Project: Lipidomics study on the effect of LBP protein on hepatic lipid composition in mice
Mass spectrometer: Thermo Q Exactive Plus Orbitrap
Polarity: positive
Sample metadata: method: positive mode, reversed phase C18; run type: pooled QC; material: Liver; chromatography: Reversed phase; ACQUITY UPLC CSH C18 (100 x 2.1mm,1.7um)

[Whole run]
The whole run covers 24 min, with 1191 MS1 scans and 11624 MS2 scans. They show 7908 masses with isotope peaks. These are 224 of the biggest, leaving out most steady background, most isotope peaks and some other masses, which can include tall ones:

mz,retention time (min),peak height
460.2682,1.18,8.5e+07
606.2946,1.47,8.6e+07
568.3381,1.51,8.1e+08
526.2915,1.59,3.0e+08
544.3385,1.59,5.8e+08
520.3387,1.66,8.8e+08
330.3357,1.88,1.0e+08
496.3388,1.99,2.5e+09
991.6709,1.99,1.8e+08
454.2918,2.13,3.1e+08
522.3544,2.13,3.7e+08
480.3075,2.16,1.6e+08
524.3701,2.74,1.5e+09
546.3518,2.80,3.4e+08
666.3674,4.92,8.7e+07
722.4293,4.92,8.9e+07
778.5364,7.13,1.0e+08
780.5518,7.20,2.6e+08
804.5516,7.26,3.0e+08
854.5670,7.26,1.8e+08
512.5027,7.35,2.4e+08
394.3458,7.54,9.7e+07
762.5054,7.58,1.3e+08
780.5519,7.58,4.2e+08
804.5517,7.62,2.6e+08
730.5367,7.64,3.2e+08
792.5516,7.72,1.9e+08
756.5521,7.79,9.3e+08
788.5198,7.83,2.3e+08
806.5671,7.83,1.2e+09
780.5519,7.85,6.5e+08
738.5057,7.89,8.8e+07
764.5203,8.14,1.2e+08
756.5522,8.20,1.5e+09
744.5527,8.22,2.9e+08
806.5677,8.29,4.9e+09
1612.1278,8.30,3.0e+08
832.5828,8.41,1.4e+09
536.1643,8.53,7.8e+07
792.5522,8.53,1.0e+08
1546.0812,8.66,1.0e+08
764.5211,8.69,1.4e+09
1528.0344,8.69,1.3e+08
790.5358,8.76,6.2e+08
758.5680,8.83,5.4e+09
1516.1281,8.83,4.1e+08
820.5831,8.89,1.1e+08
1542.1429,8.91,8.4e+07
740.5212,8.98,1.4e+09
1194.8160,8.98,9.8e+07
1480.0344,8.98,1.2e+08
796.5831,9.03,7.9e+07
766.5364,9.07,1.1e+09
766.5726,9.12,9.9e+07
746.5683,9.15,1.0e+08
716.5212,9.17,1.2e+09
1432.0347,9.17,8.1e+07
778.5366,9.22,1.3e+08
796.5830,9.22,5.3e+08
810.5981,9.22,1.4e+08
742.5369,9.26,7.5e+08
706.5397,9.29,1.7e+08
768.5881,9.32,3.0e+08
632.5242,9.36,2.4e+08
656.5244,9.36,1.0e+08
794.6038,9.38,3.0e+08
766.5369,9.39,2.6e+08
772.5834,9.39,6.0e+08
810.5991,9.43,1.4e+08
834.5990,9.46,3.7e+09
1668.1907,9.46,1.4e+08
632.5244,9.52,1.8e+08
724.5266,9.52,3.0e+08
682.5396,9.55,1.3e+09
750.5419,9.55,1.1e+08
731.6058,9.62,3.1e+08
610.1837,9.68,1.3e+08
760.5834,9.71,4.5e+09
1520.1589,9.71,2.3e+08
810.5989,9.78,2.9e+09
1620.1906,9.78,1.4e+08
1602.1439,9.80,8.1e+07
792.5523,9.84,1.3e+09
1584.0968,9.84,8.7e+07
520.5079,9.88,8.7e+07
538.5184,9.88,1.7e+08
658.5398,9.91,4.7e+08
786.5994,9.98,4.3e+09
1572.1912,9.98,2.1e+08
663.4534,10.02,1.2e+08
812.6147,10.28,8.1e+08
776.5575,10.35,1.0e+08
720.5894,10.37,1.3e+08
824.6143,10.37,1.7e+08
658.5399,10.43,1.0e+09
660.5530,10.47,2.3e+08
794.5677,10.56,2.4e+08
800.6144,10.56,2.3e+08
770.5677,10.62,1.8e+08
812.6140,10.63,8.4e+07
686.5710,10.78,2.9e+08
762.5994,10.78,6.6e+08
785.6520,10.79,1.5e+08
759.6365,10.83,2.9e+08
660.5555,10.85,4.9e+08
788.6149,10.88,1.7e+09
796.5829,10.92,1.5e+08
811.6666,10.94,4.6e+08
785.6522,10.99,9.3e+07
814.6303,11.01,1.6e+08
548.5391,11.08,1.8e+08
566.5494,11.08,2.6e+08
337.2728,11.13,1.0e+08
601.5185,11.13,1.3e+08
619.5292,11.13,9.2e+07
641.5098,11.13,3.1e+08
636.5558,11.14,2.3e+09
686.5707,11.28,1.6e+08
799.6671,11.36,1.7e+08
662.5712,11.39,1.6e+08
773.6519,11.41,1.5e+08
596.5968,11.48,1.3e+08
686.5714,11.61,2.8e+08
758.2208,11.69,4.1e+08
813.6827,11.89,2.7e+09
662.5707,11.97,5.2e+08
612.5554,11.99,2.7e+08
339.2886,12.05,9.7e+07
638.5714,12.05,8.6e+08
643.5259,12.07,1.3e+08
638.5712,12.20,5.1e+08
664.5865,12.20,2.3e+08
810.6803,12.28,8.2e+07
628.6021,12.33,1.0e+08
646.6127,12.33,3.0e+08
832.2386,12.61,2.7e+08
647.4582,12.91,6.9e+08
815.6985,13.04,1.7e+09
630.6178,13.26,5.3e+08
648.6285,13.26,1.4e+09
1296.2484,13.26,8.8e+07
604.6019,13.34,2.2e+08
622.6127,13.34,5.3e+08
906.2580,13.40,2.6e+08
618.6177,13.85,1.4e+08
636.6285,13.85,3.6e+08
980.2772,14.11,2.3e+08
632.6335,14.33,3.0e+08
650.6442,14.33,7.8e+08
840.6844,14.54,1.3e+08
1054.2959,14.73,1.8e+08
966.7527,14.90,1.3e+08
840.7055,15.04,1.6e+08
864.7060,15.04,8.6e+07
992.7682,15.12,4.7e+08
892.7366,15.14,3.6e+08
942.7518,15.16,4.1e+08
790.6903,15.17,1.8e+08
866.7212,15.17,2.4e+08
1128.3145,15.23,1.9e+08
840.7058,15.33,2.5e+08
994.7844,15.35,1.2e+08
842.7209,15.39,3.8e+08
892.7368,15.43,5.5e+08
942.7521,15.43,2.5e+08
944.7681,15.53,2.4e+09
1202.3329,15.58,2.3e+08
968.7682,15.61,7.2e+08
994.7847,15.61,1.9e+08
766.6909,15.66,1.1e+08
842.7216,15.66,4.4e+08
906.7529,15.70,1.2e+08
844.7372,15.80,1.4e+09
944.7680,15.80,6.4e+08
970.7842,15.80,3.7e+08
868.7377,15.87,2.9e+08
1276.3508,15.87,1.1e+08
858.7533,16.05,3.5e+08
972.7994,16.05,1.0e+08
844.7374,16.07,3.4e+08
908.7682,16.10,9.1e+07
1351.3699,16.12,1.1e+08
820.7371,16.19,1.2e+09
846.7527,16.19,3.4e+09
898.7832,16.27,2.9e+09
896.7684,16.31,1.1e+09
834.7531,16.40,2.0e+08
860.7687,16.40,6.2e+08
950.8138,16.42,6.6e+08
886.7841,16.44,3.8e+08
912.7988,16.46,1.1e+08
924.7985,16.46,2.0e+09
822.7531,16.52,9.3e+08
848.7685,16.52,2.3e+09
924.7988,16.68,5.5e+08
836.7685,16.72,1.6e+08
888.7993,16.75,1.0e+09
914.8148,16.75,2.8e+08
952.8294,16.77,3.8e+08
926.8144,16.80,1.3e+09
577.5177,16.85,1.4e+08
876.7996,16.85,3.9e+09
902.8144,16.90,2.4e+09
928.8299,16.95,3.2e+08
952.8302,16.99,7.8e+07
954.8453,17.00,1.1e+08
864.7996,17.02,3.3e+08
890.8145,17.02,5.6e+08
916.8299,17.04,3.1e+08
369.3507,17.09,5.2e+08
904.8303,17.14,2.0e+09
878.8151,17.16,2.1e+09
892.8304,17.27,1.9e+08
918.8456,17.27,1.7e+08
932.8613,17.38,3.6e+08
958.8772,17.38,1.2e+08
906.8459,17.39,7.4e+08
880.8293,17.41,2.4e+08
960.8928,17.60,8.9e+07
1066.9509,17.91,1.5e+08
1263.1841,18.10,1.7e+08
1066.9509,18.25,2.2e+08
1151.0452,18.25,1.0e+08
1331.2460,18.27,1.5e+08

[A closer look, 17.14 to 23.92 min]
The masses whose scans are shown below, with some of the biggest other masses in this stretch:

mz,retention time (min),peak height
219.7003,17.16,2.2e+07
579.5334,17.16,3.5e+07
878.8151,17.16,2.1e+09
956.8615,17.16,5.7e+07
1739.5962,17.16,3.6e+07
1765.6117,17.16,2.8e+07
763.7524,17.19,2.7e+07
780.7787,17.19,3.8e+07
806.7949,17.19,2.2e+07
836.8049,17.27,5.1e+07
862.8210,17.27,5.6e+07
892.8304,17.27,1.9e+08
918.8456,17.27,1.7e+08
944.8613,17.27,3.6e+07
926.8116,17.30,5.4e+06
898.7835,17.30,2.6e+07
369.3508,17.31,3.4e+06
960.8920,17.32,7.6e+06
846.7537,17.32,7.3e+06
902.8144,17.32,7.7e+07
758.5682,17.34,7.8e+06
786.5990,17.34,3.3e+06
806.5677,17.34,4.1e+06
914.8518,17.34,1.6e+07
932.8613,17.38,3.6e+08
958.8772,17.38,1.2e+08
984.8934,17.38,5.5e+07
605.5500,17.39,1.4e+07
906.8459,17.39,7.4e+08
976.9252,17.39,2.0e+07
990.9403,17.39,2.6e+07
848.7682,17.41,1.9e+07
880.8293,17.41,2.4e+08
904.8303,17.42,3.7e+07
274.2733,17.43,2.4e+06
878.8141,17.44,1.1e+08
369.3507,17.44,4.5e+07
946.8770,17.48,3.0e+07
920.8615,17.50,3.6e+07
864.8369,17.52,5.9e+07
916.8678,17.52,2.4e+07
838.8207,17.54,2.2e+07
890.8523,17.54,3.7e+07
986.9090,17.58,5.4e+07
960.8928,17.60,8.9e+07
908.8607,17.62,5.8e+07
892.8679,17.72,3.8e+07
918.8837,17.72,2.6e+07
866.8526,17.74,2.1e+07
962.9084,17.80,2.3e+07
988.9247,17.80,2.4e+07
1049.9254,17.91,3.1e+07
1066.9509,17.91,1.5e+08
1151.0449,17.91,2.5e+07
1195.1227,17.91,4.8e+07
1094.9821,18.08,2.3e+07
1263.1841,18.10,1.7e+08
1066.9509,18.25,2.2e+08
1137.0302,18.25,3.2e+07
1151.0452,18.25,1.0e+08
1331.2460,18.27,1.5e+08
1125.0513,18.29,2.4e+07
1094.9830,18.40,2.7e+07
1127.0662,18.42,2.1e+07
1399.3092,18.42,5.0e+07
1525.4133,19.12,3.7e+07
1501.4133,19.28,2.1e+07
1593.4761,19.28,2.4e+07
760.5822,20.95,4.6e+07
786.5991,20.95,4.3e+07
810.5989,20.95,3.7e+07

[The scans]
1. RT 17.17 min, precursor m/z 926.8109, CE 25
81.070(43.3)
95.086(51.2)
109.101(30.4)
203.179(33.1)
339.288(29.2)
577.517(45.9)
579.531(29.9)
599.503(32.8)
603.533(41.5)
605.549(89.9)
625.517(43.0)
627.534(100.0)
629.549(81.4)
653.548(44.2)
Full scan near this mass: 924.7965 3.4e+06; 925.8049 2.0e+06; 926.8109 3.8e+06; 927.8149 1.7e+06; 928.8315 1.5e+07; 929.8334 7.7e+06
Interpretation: Likely formula C59H104O6 ([M+NH4]+, ion C59H108NO6+). Estimated probability 0.99.
Peak assignments: m/z 629.549 C41H73O4+; m/z 627.534 C41H71O4+; m/z 603.533 C39H71O4+; m/z 599.503 C39H67O4+; m/z 203.179 C15H23+; m/z 109.101 C8H13+; m/z 95.086 C7H11+; m/z 81.070 C6H9+

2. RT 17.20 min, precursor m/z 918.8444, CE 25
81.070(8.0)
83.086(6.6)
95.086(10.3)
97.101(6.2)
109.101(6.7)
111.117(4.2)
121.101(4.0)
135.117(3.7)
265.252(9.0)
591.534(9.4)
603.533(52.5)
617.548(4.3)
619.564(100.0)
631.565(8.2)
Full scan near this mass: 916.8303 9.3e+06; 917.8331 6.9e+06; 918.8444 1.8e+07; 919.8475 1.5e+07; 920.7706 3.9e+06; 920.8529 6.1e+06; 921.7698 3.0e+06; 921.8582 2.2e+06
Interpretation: Lipid: TG 55:2 (C58H108O6, [M+NH4]+).
Peak assignments: m/z 631.565 C41H75O4+; m/z 603.533 C39H71O4+; m/z 591.534 C38H71O4+; m/z 121.101 C9H13+; m/z 111.117 C8H15+; m/z 109.101 C8H13+; m/z 97.101 C7H13+; m/z 95.086 C7H11+; m/z 83.086 C6H11+; m/z 81.070 C6H9+

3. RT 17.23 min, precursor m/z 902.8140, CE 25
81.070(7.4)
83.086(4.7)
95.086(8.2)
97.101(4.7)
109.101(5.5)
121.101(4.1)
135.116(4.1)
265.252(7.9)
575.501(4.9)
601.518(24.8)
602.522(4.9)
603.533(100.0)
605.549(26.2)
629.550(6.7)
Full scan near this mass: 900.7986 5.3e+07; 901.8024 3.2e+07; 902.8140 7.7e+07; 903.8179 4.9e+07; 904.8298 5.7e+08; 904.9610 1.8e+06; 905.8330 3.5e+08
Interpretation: [M+NH4]+ of TG 54:3, C57H104O6 (rule-based lipid annotation).
Peak assignments: m/z 629.550 C41H73O4+; m/z 601.518 C39H69O4+; m/z 135.116 C10H15+; m/z 121.101 C9H13+; m/z 109.101 C8H13+; m/z 97.101 C7H13+; m/z 95.086 C7H11+; m/z 83.086 C6H11+; m/z 81.070 C6H9+

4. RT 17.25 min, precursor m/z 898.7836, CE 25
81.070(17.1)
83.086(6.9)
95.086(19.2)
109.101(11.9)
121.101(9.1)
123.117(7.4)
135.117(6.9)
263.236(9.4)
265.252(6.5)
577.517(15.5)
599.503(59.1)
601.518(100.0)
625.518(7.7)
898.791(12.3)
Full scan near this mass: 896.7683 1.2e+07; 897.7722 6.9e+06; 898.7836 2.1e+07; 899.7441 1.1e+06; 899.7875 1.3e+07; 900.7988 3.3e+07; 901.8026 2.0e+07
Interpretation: triacylglycerol; TG 54:5; C57H100O6; [M+NH4]+.
Peak assignments: m/z 898.791 C57H104NO6+ (precursor); m/z 625.518 C41H69O4+; m/z 601.518 C39H69O4+; m/z 599.503 C39H67O4+; m/z 135.117 C10H15+; m/z 123.117 C9H15+; m/z 121.101 C9H13+; m/z 109.101 C8H13+; m/z 95.086 C7H11+; m/z 83.086 C6H11+; m/z 81.070 C6H9+

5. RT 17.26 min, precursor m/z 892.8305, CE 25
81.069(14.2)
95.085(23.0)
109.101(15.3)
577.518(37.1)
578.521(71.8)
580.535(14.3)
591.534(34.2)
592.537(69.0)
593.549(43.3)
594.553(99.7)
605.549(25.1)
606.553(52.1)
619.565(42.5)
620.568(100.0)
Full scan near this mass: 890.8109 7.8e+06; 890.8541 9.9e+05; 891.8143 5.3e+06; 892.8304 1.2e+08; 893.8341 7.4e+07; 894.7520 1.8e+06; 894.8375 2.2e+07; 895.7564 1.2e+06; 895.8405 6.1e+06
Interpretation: Lipid: TG 53:1 (C56H106O6, [M+NH4]+).
Peak assignments: m/z 619.565 C40H75O4+; m/z 605.549 C39H73O4+; m/z 593.549 C38H73O4+; m/z 591.534 C38H71O4+; m/z 577.518 C37H69O4+; m/z 109.101 C8H13+; m/z 81.069 C6H9+

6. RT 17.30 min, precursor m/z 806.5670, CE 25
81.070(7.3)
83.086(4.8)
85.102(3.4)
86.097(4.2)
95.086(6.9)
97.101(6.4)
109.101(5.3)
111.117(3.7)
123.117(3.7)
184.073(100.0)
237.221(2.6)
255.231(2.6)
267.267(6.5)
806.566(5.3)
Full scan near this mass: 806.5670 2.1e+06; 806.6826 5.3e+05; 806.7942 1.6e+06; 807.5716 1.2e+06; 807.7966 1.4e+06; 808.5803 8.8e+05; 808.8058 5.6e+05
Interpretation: Likely formula C46H80NO8P ([M+H]+, ion C46H81NO8P+). Estimated probability 0.99.
Peak assignments: m/z 806.566 C46H81NO8P+ (precursor); m/z 184.073 C5H15NO4P+; m/z 109.101 C8H13+; m/z 97.101 C7H13+; m/z 95.086 C7H11+; m/z 86.097 C5H12N+; m/z 83.086 C6H11+; m/z 81.070 C6H9+

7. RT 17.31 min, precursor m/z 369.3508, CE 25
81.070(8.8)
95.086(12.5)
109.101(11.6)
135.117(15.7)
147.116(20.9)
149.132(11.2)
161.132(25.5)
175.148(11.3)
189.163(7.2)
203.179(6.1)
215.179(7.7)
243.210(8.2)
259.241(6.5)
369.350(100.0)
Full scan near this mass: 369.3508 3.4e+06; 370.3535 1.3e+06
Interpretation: The ion is C27H45+. Estimated probability 1.00.
Peak assignments: m/z 369.350 C27H45+ (precursor); m/z 203.179 C15H23+ (loss of C12H22); m/z 189.163 C14H21+ (loss of C13H24); m/z 175.148 C13H19+ (loss of C14H26); m/z 161.132 C12H17+; m/z 149.132 C11H17+; m/z 147.116 C11H15+; m/z 135.117 C10H15+; m/z 109.101 C8H13+; m/z 95.086 C7H11+; m/z 81.070 C6H9+

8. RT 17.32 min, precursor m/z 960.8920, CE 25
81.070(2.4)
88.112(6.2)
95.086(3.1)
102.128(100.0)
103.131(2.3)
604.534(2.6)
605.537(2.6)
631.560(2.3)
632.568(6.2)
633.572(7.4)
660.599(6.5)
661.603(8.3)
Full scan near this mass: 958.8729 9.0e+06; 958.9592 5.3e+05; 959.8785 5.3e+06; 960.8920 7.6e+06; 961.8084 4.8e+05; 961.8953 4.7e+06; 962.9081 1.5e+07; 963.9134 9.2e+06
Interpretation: The ion is C61H118NO6+. Estimated probability 0.99.

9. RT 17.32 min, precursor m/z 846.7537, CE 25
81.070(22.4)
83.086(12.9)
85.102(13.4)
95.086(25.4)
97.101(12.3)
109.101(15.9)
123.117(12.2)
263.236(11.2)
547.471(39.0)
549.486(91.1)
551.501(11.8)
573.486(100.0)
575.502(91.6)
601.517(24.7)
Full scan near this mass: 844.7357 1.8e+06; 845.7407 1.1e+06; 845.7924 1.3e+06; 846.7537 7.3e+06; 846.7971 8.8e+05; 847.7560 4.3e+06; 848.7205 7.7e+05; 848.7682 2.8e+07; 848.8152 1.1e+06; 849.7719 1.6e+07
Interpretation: Lipid: TG 50:3 (C53H96O6, [M+NH4]+).
Peak assignments: m/z 123.117 C9H15+; m/z 109.101 C8H13+; m/z 97.101 C7H13+; m/z 95.086 C7H11+; m/z 85.102 C6H13+; m/z 83.086 C6H11+; m/z 81.070 C6H9+

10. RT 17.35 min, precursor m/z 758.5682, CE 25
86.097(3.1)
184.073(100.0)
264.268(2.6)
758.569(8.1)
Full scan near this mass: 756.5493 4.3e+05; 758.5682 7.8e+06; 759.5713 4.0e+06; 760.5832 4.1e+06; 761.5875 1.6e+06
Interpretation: [M+H]+ of PC 34:2, C42H80NO8P. Estimated probability 0.99.
Peak assignments: m/z 758.569 C42H81NO8P+ (precursor); m/z 184.073 C5H15NO4P+

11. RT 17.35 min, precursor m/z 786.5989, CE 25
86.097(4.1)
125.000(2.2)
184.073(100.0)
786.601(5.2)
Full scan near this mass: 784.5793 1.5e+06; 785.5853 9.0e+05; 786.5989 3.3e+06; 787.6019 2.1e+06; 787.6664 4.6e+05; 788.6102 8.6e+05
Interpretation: The ion is C44H85NO8P+. Estimated probability 1.00. Class: Glycerophospholipids.
Peak assignments: m/z 786.601 C44H85NO8P+ (precursor); m/z 184.073 C5H15NO4P+; m/z 86.097 C5H12N+

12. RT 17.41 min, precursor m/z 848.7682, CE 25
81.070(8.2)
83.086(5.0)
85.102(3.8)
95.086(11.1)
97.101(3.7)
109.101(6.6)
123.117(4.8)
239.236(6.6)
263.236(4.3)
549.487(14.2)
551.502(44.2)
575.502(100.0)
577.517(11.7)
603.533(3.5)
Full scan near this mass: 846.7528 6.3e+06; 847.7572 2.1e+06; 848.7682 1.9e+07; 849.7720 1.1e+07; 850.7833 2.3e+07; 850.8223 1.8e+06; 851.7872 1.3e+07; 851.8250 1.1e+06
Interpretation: Level 3: TG 50:2 | C53H98O6 | [M+NH4]+.
Peak assignments: m/z 551.502 C35H67O4+; m/z 549.487 C35H65O4+; m/z 123.117 C9H15+; m/z 109.101 C8H13+; m/z 95.086 C7H11+; m/z 83.086 C6H11+; m/z 81.070 C6H9+

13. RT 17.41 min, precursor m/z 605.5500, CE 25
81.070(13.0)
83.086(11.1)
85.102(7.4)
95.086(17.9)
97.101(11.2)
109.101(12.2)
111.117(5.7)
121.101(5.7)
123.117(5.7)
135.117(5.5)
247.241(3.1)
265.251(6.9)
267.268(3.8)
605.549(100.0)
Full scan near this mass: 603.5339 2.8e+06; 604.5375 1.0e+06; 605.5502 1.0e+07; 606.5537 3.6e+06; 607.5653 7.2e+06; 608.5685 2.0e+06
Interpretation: The ion is C39H73O4+. Estimated probability 1.00.
Peak assignments: m/z 605.549 C39H73O4+ (precursor); m/z 267.268 C18H35O+; m/z 135.117 C10H15+; m/z 123.117 C9H15+; m/z 121.101 C9H13+; m/z 111.117 C8H15+; m/z 109.101 C8H13+; m/z 97.101 C7H13+; m/z 95.086 C7H11+; m/z 85.102 C6H13+; m/z 83.086 C6H11+; m/z 81.070 C6H9+

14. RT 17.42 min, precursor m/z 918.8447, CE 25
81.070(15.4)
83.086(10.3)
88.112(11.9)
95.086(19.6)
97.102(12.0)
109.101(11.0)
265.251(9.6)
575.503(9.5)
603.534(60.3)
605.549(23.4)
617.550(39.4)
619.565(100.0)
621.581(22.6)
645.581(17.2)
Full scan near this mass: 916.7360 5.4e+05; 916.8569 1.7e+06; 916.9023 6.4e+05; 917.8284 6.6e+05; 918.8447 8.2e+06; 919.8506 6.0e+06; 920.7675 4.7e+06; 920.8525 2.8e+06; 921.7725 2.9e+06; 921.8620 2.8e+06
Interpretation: The ion is C58H112NO6+. Estimated probability 1.00. Class: Glycerolipids.
Peak assignments: m/z 645.581 C42H77O4+; m/z 621.581 C40H77O4+; m/z 619.565 C40H75O4+; m/z 617.550 C40H73O4+; m/z 603.534 C39H71O4+; m/z 575.503 C37H67O4+; m/z 109.101 C8H13+; m/z 97.102 C7H13+; m/z 95.086 C7H11+; m/z 83.086 C6H11+; m/z 81.070 C6H9+

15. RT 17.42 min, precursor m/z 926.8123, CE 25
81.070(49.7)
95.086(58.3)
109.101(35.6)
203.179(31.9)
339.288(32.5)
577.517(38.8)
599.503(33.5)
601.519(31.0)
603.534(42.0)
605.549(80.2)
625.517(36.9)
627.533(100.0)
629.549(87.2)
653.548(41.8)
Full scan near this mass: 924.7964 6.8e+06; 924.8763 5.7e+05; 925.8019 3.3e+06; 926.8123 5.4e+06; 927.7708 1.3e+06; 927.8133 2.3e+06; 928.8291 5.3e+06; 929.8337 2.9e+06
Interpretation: triacylglycerol; TG 56:5; C59H104O6; [M+NH4]+. Sum composition; the individual chains are not resolved.
Peak assignments: m/z 629.549 C41H73O4+; m/z 603.534 C39H71O4+; m/z 601.519 C39H69O4+; m/z 599.503 C39H67O4+; m/z 203.179 C15H23+; m/z 109.101 C8H13+; m/z 95.086 C7H11+; m/z 81.070 C6H9+

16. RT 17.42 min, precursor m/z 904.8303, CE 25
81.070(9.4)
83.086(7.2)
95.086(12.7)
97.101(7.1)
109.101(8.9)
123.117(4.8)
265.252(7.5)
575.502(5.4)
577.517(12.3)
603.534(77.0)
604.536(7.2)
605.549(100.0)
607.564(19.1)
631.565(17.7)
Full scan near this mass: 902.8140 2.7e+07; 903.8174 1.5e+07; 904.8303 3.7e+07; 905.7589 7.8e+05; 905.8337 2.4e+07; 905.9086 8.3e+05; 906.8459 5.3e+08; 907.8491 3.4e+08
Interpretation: [M+NH4]+ of TG 54:2, C57H106O6 (rule-based lipid annotation).
Peak assignments: m/z 631.565 C41H75O4+; m/z 603.534 C39H71O4+; m/z 575.502 C37H67O4+; m/z 265.252 C18H33O+; m/z 123.117 C9H15+; m/z 109.101 C8H13+; m/z 97.101 C7H13+; m/z 95.086 C7H11+; m/z 83.086 C6H11+; m/z 81.070 C6H9+

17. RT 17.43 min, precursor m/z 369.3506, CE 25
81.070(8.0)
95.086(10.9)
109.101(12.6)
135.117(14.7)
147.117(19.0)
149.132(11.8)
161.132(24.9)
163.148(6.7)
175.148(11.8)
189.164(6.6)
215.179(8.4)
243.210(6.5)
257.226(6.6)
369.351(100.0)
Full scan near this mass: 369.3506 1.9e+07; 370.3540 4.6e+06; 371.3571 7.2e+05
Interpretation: The ion is C27H45+. Estimated probability 1.00. Class: Steroids and steroid derivatives.
Peak assignments: m/z 369.351 C27H45+ (precursor); m/z 257.226 C19H29+ (loss of C8H16); m/z 215.179 C16H23+ (loss of C11H22); m/z 189.164 C14H21+ (loss of C13H24); m/z 175.148 C13H19+ (loss of C14H26); m/z 163.148 C12H19+; m/z 161.132 C12H17+; m/z 149.132 C11H17+; m/z 147.117 C11H15+; m/z 135.117 C10H15+; m/z 109.101 C8H13+; m/z 95.086 C7H11+; m/z 81.070 C6H9+

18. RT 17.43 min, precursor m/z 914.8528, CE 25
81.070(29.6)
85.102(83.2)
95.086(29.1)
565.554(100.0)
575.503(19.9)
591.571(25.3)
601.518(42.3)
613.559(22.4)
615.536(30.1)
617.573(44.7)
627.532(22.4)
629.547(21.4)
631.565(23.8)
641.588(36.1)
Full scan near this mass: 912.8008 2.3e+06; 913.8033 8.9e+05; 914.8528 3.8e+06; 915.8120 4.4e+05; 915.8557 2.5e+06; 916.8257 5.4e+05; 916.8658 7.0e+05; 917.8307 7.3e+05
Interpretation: The ion is C59H112NO5+. Estimated probability 0.95.
Peak assignments: m/z 641.588 C43H77O3+; m/z 631.565 C41H75O4+; m/z 617.573 C40H75NO3+•; m/z 615.536 C40H71O4+; m/z 613.559 C41H73O3+; m/z 601.518 C39H69O4+; m/z 591.571 C39H75O3+; m/z 575.503 C37H67O4+; m/z 565.554 C37H73O3+; m/z 95.086 C7H11+; m/z 85.102 C6H13+; m/z 81.070 C6H9+

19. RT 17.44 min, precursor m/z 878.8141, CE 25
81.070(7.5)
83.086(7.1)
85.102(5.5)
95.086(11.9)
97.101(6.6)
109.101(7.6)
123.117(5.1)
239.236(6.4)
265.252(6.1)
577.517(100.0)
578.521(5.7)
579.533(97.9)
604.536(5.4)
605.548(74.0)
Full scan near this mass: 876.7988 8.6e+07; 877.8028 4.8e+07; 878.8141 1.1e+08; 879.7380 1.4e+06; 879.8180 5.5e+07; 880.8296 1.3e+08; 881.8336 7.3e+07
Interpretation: [M+NH4]+ of TG 52:1, C55H104O6 (rule-based lipid annotation).
Peak assignments: m/z 123.117 C9H15+; m/z 109.101 C8H13+; m/z 97.101 C7H13+; m/z 95.086 C7H11+; m/z 85.102 C6H13+; m/z 83.086 C6H11+; m/z 81.070 C6H9+

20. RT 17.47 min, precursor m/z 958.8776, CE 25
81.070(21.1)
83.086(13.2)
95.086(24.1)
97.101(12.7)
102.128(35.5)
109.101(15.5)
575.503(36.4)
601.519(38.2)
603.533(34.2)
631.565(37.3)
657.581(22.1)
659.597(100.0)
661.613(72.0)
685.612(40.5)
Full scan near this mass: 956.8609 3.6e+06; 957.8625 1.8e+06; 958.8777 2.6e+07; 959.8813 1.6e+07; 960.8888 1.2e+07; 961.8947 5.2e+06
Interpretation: The ion is C61H116NO6+. Estimated probability 1.00.
Peak assignments: m/z 685.612 C45H81O4+; m/z 661.613 C43H81O4+; m/z 659.597 C43H79O4+; m/z 657.581 C43H77O4+; m/z 631.565 C41H75O4+; m/z 603.533 C39H71O4+; m/z 601.519 C39H69O4+; m/z 575.503 C37H67O4+; m/z 109.101 C8H13+; m/z 97.101 C7H13+; m/z 95.086 C7H11+; m/z 83.086 C6H11+; m/z 81.070 C6H9+

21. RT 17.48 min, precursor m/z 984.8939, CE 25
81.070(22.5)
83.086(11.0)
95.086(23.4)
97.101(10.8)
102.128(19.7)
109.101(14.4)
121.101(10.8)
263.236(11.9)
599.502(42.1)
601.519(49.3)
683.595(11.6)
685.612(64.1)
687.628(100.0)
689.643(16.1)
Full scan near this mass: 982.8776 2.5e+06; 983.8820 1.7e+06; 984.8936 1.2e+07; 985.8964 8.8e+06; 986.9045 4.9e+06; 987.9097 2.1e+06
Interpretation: The ion is C63H118NO6+. Estimated probability 1.00.
Peak assignments: m/z 689.643 C45H85O4+; m/z 687.628 C45H83O4+; m/z 685.612 C45H81O4+; m/z 601.519 C39H69O4+; m/z 599.502 C39H67O4+; m/z 263.236 C18H31O+; m/z 121.101 C9H13+; m/z 109.101 C8H13+; m/z 97.101 C7H13+; m/z 95.086 C7H11+; m/z 83.086 C6H11+; m/z 81.070 C6H9+

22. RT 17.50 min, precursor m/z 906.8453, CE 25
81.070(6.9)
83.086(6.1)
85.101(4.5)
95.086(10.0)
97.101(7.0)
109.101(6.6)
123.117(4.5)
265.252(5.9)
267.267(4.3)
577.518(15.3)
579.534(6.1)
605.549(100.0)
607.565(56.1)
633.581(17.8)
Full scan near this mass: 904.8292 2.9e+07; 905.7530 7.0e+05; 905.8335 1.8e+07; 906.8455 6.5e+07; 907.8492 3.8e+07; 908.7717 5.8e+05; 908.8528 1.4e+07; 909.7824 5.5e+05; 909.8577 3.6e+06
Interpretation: triacylglycerol; TG 54:1; C57H108O6; [M+NH4]+.
Peak assignments: m/z 633.581 C41H77O4+; m/z 607.565 C39H75O4+; m/z 605.549 C39H73O4+; m/z 579.534 C37H71O4+; m/z 265.252 C18H33O+; m/z 123.117 C9H15+; m/z 109.101 C8H13+; m/z 97.101 C7H13+; m/z 95.086 C7H11+; m/z 85.101 C6H13+; m/z 83.086 C6H11+; m/z 81.070 C6H9+

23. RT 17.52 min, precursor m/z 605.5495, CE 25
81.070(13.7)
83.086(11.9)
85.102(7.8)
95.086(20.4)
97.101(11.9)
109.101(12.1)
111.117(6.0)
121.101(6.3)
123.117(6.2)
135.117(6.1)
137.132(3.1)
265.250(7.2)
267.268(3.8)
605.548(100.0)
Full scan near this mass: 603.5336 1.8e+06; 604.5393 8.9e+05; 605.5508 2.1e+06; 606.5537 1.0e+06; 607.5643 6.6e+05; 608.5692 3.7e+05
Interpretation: Comes out with scan 22, which has this ion among its fragments, so it may be a piece broken off in the ion source. Without that clue: The ion is C39H73O4+. Estimated probability 1.00. Class: Glycerolipids.
Peak assignments: m/z 605.548 C39H73O4+ (precursor); m/z 137.132 C10H17+; m/z 135.117 C10H15+; m/z 123.117 C9H15+; m/z 121.101 C9H13+; m/z 111.117 C8H15+; m/z 109.101 C8H13+; m/z 97.101 C7H13+; m/z 95.086 C7H11+; m/z 85.102 C6H13+; m/z 83.086 C6H11+; m/z 81.070 C6H9+

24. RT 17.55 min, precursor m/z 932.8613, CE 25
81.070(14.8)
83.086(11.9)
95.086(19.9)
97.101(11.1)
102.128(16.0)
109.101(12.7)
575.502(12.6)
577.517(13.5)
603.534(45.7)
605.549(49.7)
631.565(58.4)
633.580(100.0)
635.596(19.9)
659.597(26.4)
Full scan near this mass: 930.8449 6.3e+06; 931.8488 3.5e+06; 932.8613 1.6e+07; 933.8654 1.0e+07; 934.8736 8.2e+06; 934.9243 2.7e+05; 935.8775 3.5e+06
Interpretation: The ion is C59H114NO6+. Estimated probability 1.00.
Peak assignments: m/z 659.597 C43H79O4+; m/z 633.580 C41H77O4+; m/z 631.565 C41H75O4+; m/z 605.549 C39H73O4+; m/z 603.534 C39H71O4+; m/z 109.101 C8H13+; m/z 97.101 C7H13+; m/z 95.086 C7H11+; m/z 83.086 C6H11+; m/z 81.070 C6H9+

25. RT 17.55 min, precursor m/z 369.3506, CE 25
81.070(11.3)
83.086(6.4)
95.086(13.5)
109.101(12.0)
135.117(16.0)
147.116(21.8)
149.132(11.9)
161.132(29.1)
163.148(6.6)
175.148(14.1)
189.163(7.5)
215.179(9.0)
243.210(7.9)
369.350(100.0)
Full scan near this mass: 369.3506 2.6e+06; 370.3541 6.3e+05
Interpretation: The ion is C27H45+. Estimated probability 1.00. Class: Steroids and steroid derivatives.
Peak assignments: m/z 369.350 C27H45+ (precursor); m/z 243.210 C18H27+ (loss of C9H18); m/z 215.179 C16H23+ (loss of C11H22); m/z 189.163 C14H21+ (loss of C13H24); m/z 175.148 C13H19+ (loss of C14H26); m/z 163.148 C12H19+; m/z 161.132 C12H17+; m/z 149.132 C11H17+; m/z 147.116 C11H15+; m/z 135.117 C10H15+; m/z 109.101 C8H13+; m/z 95.086 C7H11+; m/z 83.086 C6H11+; m/z 81.070 C6H9+

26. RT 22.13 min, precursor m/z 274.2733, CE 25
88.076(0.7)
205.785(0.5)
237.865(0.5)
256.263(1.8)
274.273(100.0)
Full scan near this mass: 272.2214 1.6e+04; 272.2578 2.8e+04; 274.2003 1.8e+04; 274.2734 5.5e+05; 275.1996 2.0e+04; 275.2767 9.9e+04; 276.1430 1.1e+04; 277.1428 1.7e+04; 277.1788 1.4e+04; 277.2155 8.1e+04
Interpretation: The ion is C16H36NO2+. Estimated probability 1.00.
Peak assignments: m/z 274.273 C16H36NO2+ (precursor); m/z 256.263 C16H34NO+ (loss of H2O); m/z 88.076 C4H10NO+ (loss of C12H26O)

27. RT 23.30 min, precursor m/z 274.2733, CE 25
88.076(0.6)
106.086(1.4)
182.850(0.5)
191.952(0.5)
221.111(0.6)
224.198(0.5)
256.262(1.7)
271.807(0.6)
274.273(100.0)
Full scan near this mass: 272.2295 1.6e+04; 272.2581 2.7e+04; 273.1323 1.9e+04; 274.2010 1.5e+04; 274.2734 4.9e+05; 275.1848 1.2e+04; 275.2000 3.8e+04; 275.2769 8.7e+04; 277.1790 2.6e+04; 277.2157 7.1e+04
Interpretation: The ion is C16H36NO2+.

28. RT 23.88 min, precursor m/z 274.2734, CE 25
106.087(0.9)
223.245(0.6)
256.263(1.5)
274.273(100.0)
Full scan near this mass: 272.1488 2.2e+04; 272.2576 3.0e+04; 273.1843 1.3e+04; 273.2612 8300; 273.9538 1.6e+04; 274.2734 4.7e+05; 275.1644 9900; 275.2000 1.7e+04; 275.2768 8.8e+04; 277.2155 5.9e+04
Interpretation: The ion is C16H36NO2+. Estimated probability 1.00.
Peak assignments: m/z 274.273 C16H36NO2+ (precursor); m/z 256.263 C16H34NO+ (loss of H2O); m/z 106.087 C4H12NO2+ (loss of C12H24)

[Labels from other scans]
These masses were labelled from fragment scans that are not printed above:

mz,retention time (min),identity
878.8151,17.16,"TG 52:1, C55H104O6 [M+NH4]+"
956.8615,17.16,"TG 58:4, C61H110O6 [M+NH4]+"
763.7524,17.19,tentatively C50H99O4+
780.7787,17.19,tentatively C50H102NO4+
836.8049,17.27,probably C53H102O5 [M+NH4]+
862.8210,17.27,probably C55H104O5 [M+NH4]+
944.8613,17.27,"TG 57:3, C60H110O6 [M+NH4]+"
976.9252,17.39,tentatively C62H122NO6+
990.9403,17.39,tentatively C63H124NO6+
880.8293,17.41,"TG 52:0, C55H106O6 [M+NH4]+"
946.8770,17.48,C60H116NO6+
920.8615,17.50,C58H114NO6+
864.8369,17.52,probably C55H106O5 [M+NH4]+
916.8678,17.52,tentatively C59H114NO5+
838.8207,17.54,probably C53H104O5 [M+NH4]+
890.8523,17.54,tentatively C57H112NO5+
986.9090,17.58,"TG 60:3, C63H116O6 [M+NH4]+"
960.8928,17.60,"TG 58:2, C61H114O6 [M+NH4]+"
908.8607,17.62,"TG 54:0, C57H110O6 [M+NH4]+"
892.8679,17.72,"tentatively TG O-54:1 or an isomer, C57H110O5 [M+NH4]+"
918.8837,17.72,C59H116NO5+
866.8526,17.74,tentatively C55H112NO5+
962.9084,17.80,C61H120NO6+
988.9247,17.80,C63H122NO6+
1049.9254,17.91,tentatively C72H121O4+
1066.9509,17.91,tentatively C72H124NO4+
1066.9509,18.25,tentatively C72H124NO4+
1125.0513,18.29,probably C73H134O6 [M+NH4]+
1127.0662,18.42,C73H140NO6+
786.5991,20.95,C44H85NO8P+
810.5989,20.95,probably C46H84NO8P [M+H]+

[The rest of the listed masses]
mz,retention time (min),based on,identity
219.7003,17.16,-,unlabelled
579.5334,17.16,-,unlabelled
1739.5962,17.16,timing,probably [2M+NH4]+ of the molecule that gives 878.8151 (TG 52:1)
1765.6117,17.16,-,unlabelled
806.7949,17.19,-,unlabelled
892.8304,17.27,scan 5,"TG 53:1, C56H106O6 [M+NH4]+"
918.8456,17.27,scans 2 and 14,"TG 55:2, C58H108O6 [M+NH4]+"
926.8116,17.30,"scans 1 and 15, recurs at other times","TG 56:5, C59H104O6 [M+NH4]+ (perhaps background, or a peak's tail)"
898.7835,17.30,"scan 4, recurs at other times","TG 54:5, C57H100O6 [M+NH4]+ (perhaps background, or a peak's tail)"
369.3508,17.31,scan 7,C27H45+
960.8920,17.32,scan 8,C61H118NO6+
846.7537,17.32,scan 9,"TG 50:3, C53H96O6 [M+NH4]+"
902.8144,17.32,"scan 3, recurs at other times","TG 54:3, C57H104O6 [M+NH4]+ (perhaps background, or a peak's tail)"
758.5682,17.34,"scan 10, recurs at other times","PC 34:2, C42H80NO8P [M+H]+ (perhaps background, or a peak's tail)"
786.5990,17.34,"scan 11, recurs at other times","C44H85NO8P+ (perhaps background, or a peak's tail)"
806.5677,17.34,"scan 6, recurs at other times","probably C46H80NO8P [M+H]+ (perhaps background, or a peak's tail)"
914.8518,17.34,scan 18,C59H112NO5+
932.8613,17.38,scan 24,C59H114NO6+
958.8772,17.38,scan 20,C61H116NO6+
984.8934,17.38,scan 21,C63H118NO6+
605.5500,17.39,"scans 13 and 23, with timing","C39H73O4+, probably an in-source fragment of the molecule that gives 906.8459 (TG 54:1)"
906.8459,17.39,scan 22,"TG 54:1, C57H108O6 [M+NH4]+"
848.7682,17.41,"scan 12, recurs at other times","TG 50:2, C53H98O6 [M+NH4]+ (perhaps background, or a peak's tail)"
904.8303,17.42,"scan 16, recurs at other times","TG 54:2, C57H106O6 [M+NH4]+ (perhaps background, or a peak's tail)"
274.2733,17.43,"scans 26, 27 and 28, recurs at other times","C16H36NO2+ (perhaps background, or a peak's tail)"
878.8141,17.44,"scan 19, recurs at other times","TG 52:1, C55H104O6 [M+NH4]+ (perhaps background, or a peak's tail)"
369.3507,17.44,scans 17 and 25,C27H45+
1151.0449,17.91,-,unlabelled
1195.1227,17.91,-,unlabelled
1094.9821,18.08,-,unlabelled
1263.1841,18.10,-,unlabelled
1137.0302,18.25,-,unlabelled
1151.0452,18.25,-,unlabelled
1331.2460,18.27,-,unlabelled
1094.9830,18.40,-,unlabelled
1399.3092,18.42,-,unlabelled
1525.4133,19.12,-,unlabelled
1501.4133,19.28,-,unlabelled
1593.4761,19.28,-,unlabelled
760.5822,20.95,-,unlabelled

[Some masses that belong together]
- At 17.16 min, 2 masses probably come from one molecule, TG 52:1 (C55H104O6): 878.8151 [M+NH4]+ and 1739.5962 [2M+NH4]+.
- At 17.39 min, 2 masses probably come from one molecule, TG 54:1 (C57H108O6): 906.8459 [M+NH4]+ and 605.5500 fragment.